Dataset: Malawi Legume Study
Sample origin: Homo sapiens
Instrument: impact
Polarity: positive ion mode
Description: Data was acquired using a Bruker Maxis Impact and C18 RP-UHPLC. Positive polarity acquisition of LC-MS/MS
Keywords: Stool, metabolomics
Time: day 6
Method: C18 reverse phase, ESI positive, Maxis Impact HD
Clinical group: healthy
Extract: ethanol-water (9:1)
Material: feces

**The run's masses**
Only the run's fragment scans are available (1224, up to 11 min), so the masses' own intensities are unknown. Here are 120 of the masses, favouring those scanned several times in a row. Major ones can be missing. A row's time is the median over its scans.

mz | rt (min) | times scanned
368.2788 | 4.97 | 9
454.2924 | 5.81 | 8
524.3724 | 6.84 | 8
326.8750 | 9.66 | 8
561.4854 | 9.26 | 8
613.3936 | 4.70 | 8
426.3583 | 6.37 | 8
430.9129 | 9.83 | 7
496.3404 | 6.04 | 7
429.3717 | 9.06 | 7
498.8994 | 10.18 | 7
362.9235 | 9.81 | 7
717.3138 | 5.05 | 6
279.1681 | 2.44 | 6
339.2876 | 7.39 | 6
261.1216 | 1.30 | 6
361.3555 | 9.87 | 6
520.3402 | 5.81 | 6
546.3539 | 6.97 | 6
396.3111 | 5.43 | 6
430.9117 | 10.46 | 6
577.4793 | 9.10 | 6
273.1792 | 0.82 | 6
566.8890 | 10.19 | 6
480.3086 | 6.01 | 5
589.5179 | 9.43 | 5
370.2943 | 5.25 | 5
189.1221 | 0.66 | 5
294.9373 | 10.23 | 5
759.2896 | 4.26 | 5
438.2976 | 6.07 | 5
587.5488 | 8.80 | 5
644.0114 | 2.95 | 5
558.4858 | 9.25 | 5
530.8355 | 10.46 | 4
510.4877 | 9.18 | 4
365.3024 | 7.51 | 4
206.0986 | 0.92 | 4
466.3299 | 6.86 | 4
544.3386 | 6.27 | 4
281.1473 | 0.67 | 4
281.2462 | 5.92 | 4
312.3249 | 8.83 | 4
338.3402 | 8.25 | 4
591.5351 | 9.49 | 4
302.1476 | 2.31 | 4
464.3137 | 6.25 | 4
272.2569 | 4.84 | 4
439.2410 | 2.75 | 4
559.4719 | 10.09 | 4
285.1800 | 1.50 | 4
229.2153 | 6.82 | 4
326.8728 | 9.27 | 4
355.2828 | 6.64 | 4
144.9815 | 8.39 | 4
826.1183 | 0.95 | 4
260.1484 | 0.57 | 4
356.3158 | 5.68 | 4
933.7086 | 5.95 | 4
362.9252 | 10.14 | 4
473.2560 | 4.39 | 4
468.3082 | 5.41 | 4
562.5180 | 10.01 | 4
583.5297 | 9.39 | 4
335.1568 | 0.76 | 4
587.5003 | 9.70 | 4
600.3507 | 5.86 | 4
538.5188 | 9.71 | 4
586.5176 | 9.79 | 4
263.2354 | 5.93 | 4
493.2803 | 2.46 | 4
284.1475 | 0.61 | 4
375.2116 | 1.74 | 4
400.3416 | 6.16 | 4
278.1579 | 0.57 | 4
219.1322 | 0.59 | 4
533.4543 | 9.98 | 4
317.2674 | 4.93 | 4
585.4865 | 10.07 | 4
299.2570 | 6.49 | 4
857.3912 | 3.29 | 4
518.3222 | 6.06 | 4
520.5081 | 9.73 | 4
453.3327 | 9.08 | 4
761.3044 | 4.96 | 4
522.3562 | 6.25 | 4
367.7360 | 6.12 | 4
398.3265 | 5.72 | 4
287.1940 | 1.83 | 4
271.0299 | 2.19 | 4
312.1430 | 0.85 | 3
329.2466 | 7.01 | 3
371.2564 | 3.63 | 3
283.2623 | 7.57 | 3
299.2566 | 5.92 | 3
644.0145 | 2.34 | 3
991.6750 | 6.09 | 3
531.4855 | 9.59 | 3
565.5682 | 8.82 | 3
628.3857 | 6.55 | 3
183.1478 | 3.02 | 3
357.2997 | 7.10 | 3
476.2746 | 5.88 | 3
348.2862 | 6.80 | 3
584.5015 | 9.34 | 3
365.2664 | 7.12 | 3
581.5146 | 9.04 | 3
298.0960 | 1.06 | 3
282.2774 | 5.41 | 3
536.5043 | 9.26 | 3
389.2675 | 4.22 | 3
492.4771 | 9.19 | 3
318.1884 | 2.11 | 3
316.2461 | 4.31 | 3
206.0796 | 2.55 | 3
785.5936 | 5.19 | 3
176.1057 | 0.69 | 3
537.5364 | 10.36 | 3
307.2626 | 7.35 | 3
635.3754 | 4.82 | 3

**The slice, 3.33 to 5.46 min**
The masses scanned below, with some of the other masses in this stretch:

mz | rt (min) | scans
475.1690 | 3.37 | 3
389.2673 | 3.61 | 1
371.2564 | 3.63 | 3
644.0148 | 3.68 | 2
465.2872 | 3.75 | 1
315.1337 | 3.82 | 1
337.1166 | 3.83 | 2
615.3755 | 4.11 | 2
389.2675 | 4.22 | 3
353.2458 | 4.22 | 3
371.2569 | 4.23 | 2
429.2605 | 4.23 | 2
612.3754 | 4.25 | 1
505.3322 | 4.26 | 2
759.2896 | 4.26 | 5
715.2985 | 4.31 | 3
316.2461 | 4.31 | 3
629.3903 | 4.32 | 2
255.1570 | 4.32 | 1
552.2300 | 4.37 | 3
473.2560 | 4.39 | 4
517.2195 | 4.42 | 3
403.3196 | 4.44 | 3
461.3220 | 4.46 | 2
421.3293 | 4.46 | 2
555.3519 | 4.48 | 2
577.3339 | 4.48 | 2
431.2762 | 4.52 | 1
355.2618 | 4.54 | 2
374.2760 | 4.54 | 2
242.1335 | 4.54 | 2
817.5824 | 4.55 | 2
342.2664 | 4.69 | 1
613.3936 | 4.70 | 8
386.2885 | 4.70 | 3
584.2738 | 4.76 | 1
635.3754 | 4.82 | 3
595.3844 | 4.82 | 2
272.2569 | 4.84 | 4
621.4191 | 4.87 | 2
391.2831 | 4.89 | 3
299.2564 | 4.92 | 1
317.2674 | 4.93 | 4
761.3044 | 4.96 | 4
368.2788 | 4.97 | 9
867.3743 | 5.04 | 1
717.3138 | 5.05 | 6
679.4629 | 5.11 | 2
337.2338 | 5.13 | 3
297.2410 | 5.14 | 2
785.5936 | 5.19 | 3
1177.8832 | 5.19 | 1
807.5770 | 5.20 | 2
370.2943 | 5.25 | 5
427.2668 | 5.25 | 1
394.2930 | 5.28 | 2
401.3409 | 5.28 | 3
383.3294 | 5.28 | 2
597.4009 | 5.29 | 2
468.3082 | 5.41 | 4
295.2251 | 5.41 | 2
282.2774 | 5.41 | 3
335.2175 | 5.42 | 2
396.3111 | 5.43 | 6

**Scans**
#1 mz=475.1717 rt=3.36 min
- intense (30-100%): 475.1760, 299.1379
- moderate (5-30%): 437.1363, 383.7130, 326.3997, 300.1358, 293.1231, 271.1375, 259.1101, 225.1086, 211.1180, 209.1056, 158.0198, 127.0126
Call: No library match. No formula scored well. Mass differences fit C6H8O6 to 299.1379.

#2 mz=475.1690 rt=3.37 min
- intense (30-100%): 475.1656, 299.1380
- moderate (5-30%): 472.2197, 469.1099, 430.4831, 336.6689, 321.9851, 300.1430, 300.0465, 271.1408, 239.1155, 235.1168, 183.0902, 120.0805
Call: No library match. No formula scored well. Mass differences fit C6H8O6 to 299.1380.

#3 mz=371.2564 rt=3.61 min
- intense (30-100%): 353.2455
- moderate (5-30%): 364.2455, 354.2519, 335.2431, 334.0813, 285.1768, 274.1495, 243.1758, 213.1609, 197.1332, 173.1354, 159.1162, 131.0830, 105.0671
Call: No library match. No formula scored well. Mass differences fit H2O to 353.2455.

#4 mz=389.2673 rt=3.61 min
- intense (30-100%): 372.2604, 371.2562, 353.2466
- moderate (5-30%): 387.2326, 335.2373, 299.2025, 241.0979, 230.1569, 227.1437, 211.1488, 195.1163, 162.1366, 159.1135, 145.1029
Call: Ion formula C24H37O4+; adduct and structure open.
Possible structures (probability): 35% 3,12-Diketocholanic acid, CC(CCC(=O)O)C1CCC2C3CCC4CC(=O)CCC4(C)C3CC(=O)C12C as [M+H]+; 4% 3beta-Hydroxy-11-oxo-5beta-chol-8-en-24-oic Acid, CC(CCC(=O)O)C1CCC2C3=C(C(=O)CC21C)C1(C)CCC(O)CC1CC3 as [M+H]+; 3% 3beta,7alpha,12alpha-Trihydroxychol-5-en-24-oic Acid, CC(CCC(=O)O)C1CCC2C3C(O)C=C4CC(O)CCC4(C)C3CC(O)C12C as [M+H-H2O]+; 3% 3,7-Diketocholanic acid, CC(CCC(=O)O)C1CCC2C3C(=O)CC4CC(=O)CCC4(C)C3CCC12C as [M+H]+; 55% none of these
Assigned peaks: 371.2562: C24H35O3+ (loss of H2O); 353.2466: C24H33O2+ (loss of 2 H2O); 335.2373: C24H31O+ (loss of 3 H2O); 299.2025: C20H27O2+ (loss of C4H10O2); 227.1437: C16H19O+; 211.1488: C16H19+; 195.1163: C15H15+

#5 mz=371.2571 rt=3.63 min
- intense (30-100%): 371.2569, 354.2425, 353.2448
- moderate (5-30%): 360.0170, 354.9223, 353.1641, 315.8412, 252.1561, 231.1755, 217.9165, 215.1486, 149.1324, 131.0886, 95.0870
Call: Ion formula probably C24H35O3+. Much of the strong signal is not assigned to this ion.

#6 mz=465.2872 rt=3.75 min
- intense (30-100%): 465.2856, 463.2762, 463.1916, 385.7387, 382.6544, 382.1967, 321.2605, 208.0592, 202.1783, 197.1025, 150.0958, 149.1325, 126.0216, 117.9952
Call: Ion formula probably C26H41O7+. A better scan would help confirm this.

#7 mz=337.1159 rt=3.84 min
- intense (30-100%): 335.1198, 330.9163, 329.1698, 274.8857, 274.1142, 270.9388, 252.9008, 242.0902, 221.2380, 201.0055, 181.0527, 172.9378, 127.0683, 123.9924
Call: Ion formula probably C17H18N2NaO4+. Another ion of the same compound would help confirm this.

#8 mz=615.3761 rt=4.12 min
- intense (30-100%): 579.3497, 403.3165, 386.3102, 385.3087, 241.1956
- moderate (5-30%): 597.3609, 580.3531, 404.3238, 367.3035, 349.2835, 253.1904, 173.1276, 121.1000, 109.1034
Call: Ion formula C32H55O11+; adduct and structure open. A better scan would help confirm this.

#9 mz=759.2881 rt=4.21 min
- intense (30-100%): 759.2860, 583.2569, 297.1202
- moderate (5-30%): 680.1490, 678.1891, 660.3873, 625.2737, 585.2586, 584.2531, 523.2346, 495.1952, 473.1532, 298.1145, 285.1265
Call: Likely formula C39H42N4O12 ([M+H]+, ion C39H43N4O12+). A better scan would help confirm this.

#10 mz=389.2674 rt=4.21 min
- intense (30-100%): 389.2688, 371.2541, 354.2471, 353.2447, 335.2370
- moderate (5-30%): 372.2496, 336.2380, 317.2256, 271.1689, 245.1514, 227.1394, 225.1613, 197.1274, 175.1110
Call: Ion formula C24H37O4+; adduct and structure open.
Assigned peaks: 389.2688: precursor; 371.2541: C24H35O3+ (loss of H2O); 353.2447: C24H33O2+ (loss of 2 H2O); 335.2370: C24H31O+ (loss of 3 H2O); 317.2256: C24H29+; 271.1689: C18H23O2+; 245.1514: C16H21O2+; 225.1613: C17H21+; 175.1110: C12H15O+

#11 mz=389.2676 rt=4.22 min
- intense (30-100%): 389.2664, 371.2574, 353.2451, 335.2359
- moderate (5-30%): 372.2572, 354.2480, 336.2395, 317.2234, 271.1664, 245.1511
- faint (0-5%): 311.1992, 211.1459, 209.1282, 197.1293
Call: Ion formula C24H37O4+; adduct and structure open. Likely class: Steroids and steroid derivatives.
Assigned peaks: 389.2664: precursor; 371.2574: C24H35O3+ (loss of H2O); 353.2451: C24H33O2+ (loss of 2 H2O); 335.2359: C24H31O+ (loss of 3 H2O); 317.2234: C24H29+; 311.1992: C21H27O2+; 271.1664: C18H23O2+; 245.1511: C16H21O2+; 211.1459: C16H19+

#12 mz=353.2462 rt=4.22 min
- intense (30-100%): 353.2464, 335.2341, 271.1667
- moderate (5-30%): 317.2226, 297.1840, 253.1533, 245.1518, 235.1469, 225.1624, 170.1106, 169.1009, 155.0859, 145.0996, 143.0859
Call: Ion formula C24H33O2+; adduct and structure open. May be an in-source fragment.
Assigned peaks: 353.2464: precursor; 335.2341: C24H31O+ (loss of H2O); 317.2226: C24H29+ (loss of 2 H2O); 297.1840: C20H25O2+ (loss of C4H8); 271.1667: C18H23O2+ (loss of C6H10); 245.1518: C16H21O2+; 235.1469: C18H19+; 225.1624: C17H21+; 169.1009: C13H13+; 155.0859: C12H11+; 145.0996: C11H13+; 143.0859: C11H11+

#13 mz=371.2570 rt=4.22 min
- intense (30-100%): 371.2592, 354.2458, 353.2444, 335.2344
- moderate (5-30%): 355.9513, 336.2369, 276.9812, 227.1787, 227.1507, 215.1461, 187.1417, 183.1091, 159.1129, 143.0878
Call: Ion formula C24H35O3+; adduct and structure open.
Assigned peaks: 371.2592: precursor; 353.2444: C24H33O2+ (loss of H2O); 335.2344: C24H31O+ (loss of 2 H2O); 227.1787: C17H23+

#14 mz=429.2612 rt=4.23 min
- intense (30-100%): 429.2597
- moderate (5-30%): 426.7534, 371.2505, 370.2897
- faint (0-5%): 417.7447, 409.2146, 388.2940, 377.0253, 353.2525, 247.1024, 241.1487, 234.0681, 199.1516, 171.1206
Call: Ion formula probably C24H38NaO5+. A better scan would help confirm this.

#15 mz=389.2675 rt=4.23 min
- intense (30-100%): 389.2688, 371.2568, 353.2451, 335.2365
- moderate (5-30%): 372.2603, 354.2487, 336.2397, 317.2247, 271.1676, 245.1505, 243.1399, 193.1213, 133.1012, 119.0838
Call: Ion formula C24H37O4+; adduct and structure open. Likely class: Steroids and steroid derivatives.
Assigned peaks: 389.2688: precursor; 371.2568: C24H35O3+ (loss of H2O); 353.2451: C24H33O2+ (loss of 2 H2O); 335.2365: C24H31O+ (loss of 3 H2O); 317.2247: C24H29+; 271.1676: C18H23O2+; 245.1505: C16H21O2+; 243.1399: C16H19O2+; 193.1213: C12H17O2+; 133.1012: C10H13+; 119.0838: C9H11+

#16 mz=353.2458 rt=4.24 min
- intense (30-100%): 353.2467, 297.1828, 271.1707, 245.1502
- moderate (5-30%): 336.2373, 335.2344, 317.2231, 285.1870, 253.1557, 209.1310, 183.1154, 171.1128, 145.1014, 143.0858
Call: Ion formula probably C24H33O2+. May be an in-source fragment.
Assigned peaks: 353.2467: precursor; 335.2344: C24H31O+ (loss of H2O); 317.2231: C24H29+ (loss of 2 H2O); 297.1828: C20H25O2+ (loss of C4H8); 285.1870: C19H25O2+ (loss of C5H8); 271.1707: C18H23O2+ (loss of C6H10); 253.1557: C18H21O+; 245.1502: C16H21O2+; 209.1310: C16H17+; 183.1154: C14H15+; 145.1014: C11H13+; 143.0858: C11H11+

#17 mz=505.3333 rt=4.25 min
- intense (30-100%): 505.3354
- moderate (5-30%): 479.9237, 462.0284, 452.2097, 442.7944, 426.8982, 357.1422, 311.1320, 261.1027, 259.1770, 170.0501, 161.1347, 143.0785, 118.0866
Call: Ion formula probably C24H50NaO9+. Another ion of the same compound would help confirm this.

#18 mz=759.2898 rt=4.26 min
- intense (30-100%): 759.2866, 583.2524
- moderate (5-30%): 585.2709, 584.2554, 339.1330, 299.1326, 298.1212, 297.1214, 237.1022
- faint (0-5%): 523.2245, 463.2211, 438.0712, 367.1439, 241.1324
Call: Likely formula C39H42N4O12 ([M+H]+, ion C39H43N4O12+). A better scan would help confirm this.
Assigned peaks: 759.2866: precursor; 241.1324: C15H17N2O+; 237.1022: C15H13N2O+

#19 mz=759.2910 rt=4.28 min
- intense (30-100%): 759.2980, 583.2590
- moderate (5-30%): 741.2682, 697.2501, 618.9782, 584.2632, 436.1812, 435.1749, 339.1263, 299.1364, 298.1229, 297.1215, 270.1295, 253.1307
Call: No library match. Tentative formulas, best first: C37H47N2O15+ 0.12. Mass differences fit C6H8O6 to 583.2590.

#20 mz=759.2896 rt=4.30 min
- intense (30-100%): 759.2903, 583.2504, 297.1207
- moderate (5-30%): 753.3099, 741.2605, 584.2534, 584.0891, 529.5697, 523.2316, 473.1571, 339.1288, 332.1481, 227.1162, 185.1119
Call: Ion formula probably C39H43N4O12+. A better scan would help confirm this.
Assigned peaks: 759.2903: precursor; 227.1162: C14H15N2O+

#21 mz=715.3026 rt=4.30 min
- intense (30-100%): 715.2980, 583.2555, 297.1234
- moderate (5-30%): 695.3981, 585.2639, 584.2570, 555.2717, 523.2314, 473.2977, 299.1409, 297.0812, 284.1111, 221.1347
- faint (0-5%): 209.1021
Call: Likely formula C38H42N4O10 ([M+H]+, ion C38H43N4O10+). A better scan would help confirm this.
Assigned peaks: 715.2980: precursor; 583.2555: C33H35N4O6+

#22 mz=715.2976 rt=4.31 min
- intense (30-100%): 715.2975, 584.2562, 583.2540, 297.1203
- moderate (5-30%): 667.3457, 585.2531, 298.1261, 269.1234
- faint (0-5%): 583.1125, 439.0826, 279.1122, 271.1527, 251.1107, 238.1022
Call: Likely formula C38H42N4O10 ([M+H]+, ion C38H43N4O10+). Likely class: Tetrapyrroles and derivatives.
Assigned peaks: 715.2975: precursor; 583.2540: C33H35N4O6+; 279.1122: C17H15N2O2+; 238.1022: C7H16N3O6+

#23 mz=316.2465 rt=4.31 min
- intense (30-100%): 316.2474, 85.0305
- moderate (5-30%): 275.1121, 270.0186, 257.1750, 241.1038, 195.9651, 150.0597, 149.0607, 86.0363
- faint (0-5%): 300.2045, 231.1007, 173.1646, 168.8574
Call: Ion formula C17H34NO4+; adduct and structure open. A better scan would help confirm this.

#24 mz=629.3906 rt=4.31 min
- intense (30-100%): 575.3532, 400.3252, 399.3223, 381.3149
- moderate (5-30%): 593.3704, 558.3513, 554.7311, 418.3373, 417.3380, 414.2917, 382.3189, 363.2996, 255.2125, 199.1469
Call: Ion formula probably C33H57O11+. A better scan would help confirm this.

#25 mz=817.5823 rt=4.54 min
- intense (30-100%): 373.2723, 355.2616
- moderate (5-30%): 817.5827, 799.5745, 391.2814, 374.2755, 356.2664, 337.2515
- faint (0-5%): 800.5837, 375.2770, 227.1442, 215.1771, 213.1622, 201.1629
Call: Ion formula C48H81O10+; adduct and structure open.
Assigned peaks: 817.5827: precursor; 799.5745: C48H79O9+ (loss of H2O); 391.2814: C24H39O4+; 373.2723: C24H37O3+; 355.2616: C24H35O2+; 337.2515: C24H33O+

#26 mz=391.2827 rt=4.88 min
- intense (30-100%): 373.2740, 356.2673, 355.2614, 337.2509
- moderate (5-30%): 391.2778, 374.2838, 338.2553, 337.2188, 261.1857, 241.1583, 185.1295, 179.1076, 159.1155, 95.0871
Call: Formula C24H38O4, ion [M+H]+. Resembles 3a,7k-chenodeoxy-cholic-acid (CC(CCC(=O)O)C1CCC2C3C(=O)CC4CC(O)CCC4(C)C3CCC12C) but not peak for peak; possibly an isomer.
Assigned peaks: 373.2740: C24H37O3+ (loss of H2O); 355.2614: C24H35O2+ (loss of 2 H2O); 337.2509: C24H33O+ (loss of 3 H2O); 261.1857: C17H25O2+; 159.1155: C12H15+; 95.0871: C7H11+

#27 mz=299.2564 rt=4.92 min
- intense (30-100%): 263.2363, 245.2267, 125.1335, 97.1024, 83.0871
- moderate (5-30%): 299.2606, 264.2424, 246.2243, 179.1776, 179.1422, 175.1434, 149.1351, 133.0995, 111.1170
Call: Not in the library, but it fragments like FA 18:2 offset by +18.0106 = +H2O. That gives C18H35O3+. The scaffold is a hypothesis.
Assigned peaks: 299.2606: precursor; 263.2363: C18H31O+ (loss of 2 H2O); 245.2267: C18H29+ (loss of 3 H2O); 179.1776: C13H23+; 133.0995: C10H13+; 125.1335: C9H17+; 111.1170: C8H15+; 97.1024: C7H13+; 83.0871: C6H11+

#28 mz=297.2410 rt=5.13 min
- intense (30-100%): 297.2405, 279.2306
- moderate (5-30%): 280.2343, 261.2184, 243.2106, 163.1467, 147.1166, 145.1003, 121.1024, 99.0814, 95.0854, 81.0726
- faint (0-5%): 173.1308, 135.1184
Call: Likely formula C18H32O3 ([M+H]+, ion C18H33O3+).
Assigned peaks: 297.2405: precursor; 279.2306: C18H31O2+ (loss of H2O); 261.2184: C18H29O+ (loss of 2 H2O); 243.2106: C18H27+ (loss of 3 H2O); 163.1467: C12H19+; 147.1166: C11H15+; 145.1003: C11H13+; 135.1184: C10H15+; 121.1024: C9H13+; 99.0814: C6H11O+; 95.0854: C7H11+

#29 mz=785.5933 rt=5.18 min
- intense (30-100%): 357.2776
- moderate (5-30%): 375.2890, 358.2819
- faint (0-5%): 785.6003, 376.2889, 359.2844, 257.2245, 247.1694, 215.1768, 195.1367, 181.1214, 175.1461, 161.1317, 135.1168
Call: Ion formula C48H81O8+; adduct and structure open.
Assigned peaks: 785.6003: precursor; 375.2890: C24H39O3+; 357.2776: C24H37O2+; 161.1317: C12H17+

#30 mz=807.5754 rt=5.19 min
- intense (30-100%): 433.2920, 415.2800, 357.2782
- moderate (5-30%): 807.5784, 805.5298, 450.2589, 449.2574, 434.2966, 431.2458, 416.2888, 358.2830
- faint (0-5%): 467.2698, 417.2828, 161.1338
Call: Ion formula C48H80NaO8+; adduct and structure open.
Assigned peaks: 807.5784: precursor; 449.2574: C25H37O7+; 431.2458: C25H35O6+

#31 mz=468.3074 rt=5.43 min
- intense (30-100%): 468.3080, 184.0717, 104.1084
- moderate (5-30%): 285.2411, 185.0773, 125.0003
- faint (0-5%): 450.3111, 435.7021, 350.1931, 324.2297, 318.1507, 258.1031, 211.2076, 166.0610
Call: Ion formula C22H47NO7P+; adduct and structure open.
Assigned peaks: 468.3080: precursor; 285.2411: C17H33O3+; 184.0717: C5H15NO4P+; 166.0610: C5H13NO3P+; 125.0003: C2H6O4P+; 104.1084: C5H14NO+

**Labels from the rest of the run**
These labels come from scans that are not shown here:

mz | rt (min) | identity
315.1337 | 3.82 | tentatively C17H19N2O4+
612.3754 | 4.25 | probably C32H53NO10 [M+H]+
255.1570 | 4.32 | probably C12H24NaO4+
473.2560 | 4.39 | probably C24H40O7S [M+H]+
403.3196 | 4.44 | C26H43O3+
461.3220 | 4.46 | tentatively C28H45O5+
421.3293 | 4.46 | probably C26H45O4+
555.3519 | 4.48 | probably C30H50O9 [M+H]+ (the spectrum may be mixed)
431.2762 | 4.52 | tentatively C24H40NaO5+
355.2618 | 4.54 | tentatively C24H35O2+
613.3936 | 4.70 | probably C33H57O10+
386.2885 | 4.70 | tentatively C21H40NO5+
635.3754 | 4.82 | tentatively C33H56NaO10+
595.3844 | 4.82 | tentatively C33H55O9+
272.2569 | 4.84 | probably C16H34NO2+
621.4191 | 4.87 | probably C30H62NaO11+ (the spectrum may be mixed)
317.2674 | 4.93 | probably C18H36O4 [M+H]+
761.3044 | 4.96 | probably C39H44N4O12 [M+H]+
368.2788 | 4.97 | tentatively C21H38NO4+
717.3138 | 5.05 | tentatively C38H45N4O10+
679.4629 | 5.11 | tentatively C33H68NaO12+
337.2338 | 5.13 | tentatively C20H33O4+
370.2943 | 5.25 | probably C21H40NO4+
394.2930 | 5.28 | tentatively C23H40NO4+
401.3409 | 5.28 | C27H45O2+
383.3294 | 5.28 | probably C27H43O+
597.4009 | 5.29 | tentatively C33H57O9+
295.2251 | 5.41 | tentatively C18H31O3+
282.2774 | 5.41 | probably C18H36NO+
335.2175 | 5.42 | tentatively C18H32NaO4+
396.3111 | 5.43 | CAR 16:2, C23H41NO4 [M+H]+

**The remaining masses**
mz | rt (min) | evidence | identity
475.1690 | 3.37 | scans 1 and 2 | unassigned
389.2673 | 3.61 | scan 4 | C24H37O4+
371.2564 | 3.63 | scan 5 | tentatively C24H35O3+ (the spectrum may be mixed)
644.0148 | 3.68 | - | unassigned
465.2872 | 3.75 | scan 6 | tentatively C26H41O7+
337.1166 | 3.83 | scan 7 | tentatively C17H18N2NaO4+
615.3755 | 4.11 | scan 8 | probably C32H55O11+
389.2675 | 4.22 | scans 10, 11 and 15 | C24H37O4+
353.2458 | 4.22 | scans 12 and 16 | C24H33O2+
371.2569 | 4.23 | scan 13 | C24H35O3+
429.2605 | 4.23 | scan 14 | tentatively C24H38NaO5+
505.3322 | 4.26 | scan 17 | tentatively C24H50NaO9+
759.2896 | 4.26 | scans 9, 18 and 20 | probably C39H42N4O12 [M+H]+
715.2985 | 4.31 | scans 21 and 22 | probably C38H42N4O10 [M+H]+
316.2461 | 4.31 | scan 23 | probably C17H34NO4+
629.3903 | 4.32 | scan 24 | tentatively C33H57O11+
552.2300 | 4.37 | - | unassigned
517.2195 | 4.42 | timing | probably [M+2Na-H]+ of the molecule that gives 473.2560 (C24H40O7S)
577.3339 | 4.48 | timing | probably [M+Na]+ of the molecule that gives 555.3519 (C30H50O9)
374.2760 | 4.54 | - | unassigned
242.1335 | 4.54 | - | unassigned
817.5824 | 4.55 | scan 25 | C48H81O10+
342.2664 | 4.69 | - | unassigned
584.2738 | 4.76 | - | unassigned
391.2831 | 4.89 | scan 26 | tentatively 3a,7k-chenodeoxy-cholic-acid or an isomer, C24H38O4 [M+H]+
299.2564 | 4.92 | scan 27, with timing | probably [M+H-H2O]+ of the molecule that gives 317.2674 (C18H36O4)
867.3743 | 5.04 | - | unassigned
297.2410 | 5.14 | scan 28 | probably C18H32O3 [M+H]+
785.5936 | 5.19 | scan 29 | C48H81O8+
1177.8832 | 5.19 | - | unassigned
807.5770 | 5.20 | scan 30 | C48H80NaO8+
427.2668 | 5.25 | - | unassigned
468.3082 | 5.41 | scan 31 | C22H47NO7P+

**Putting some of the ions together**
- At 4.39 min, 2 masses probably come from one molecule, C24H40O7S: 473.2560 [M+H]+ and 517.2195 [M+2Na-H]+.
- At 4.48 min, 2 masses probably come from one molecule, C30H50O9: 555.3519 [M+H]+ and 577.3339 [M+Na]+.
- At 4.93 min, 2 masses probably come from one molecule, C18H36O4: 317.2674 [M+H]+ and 299.2564 [M+H-H2O]+.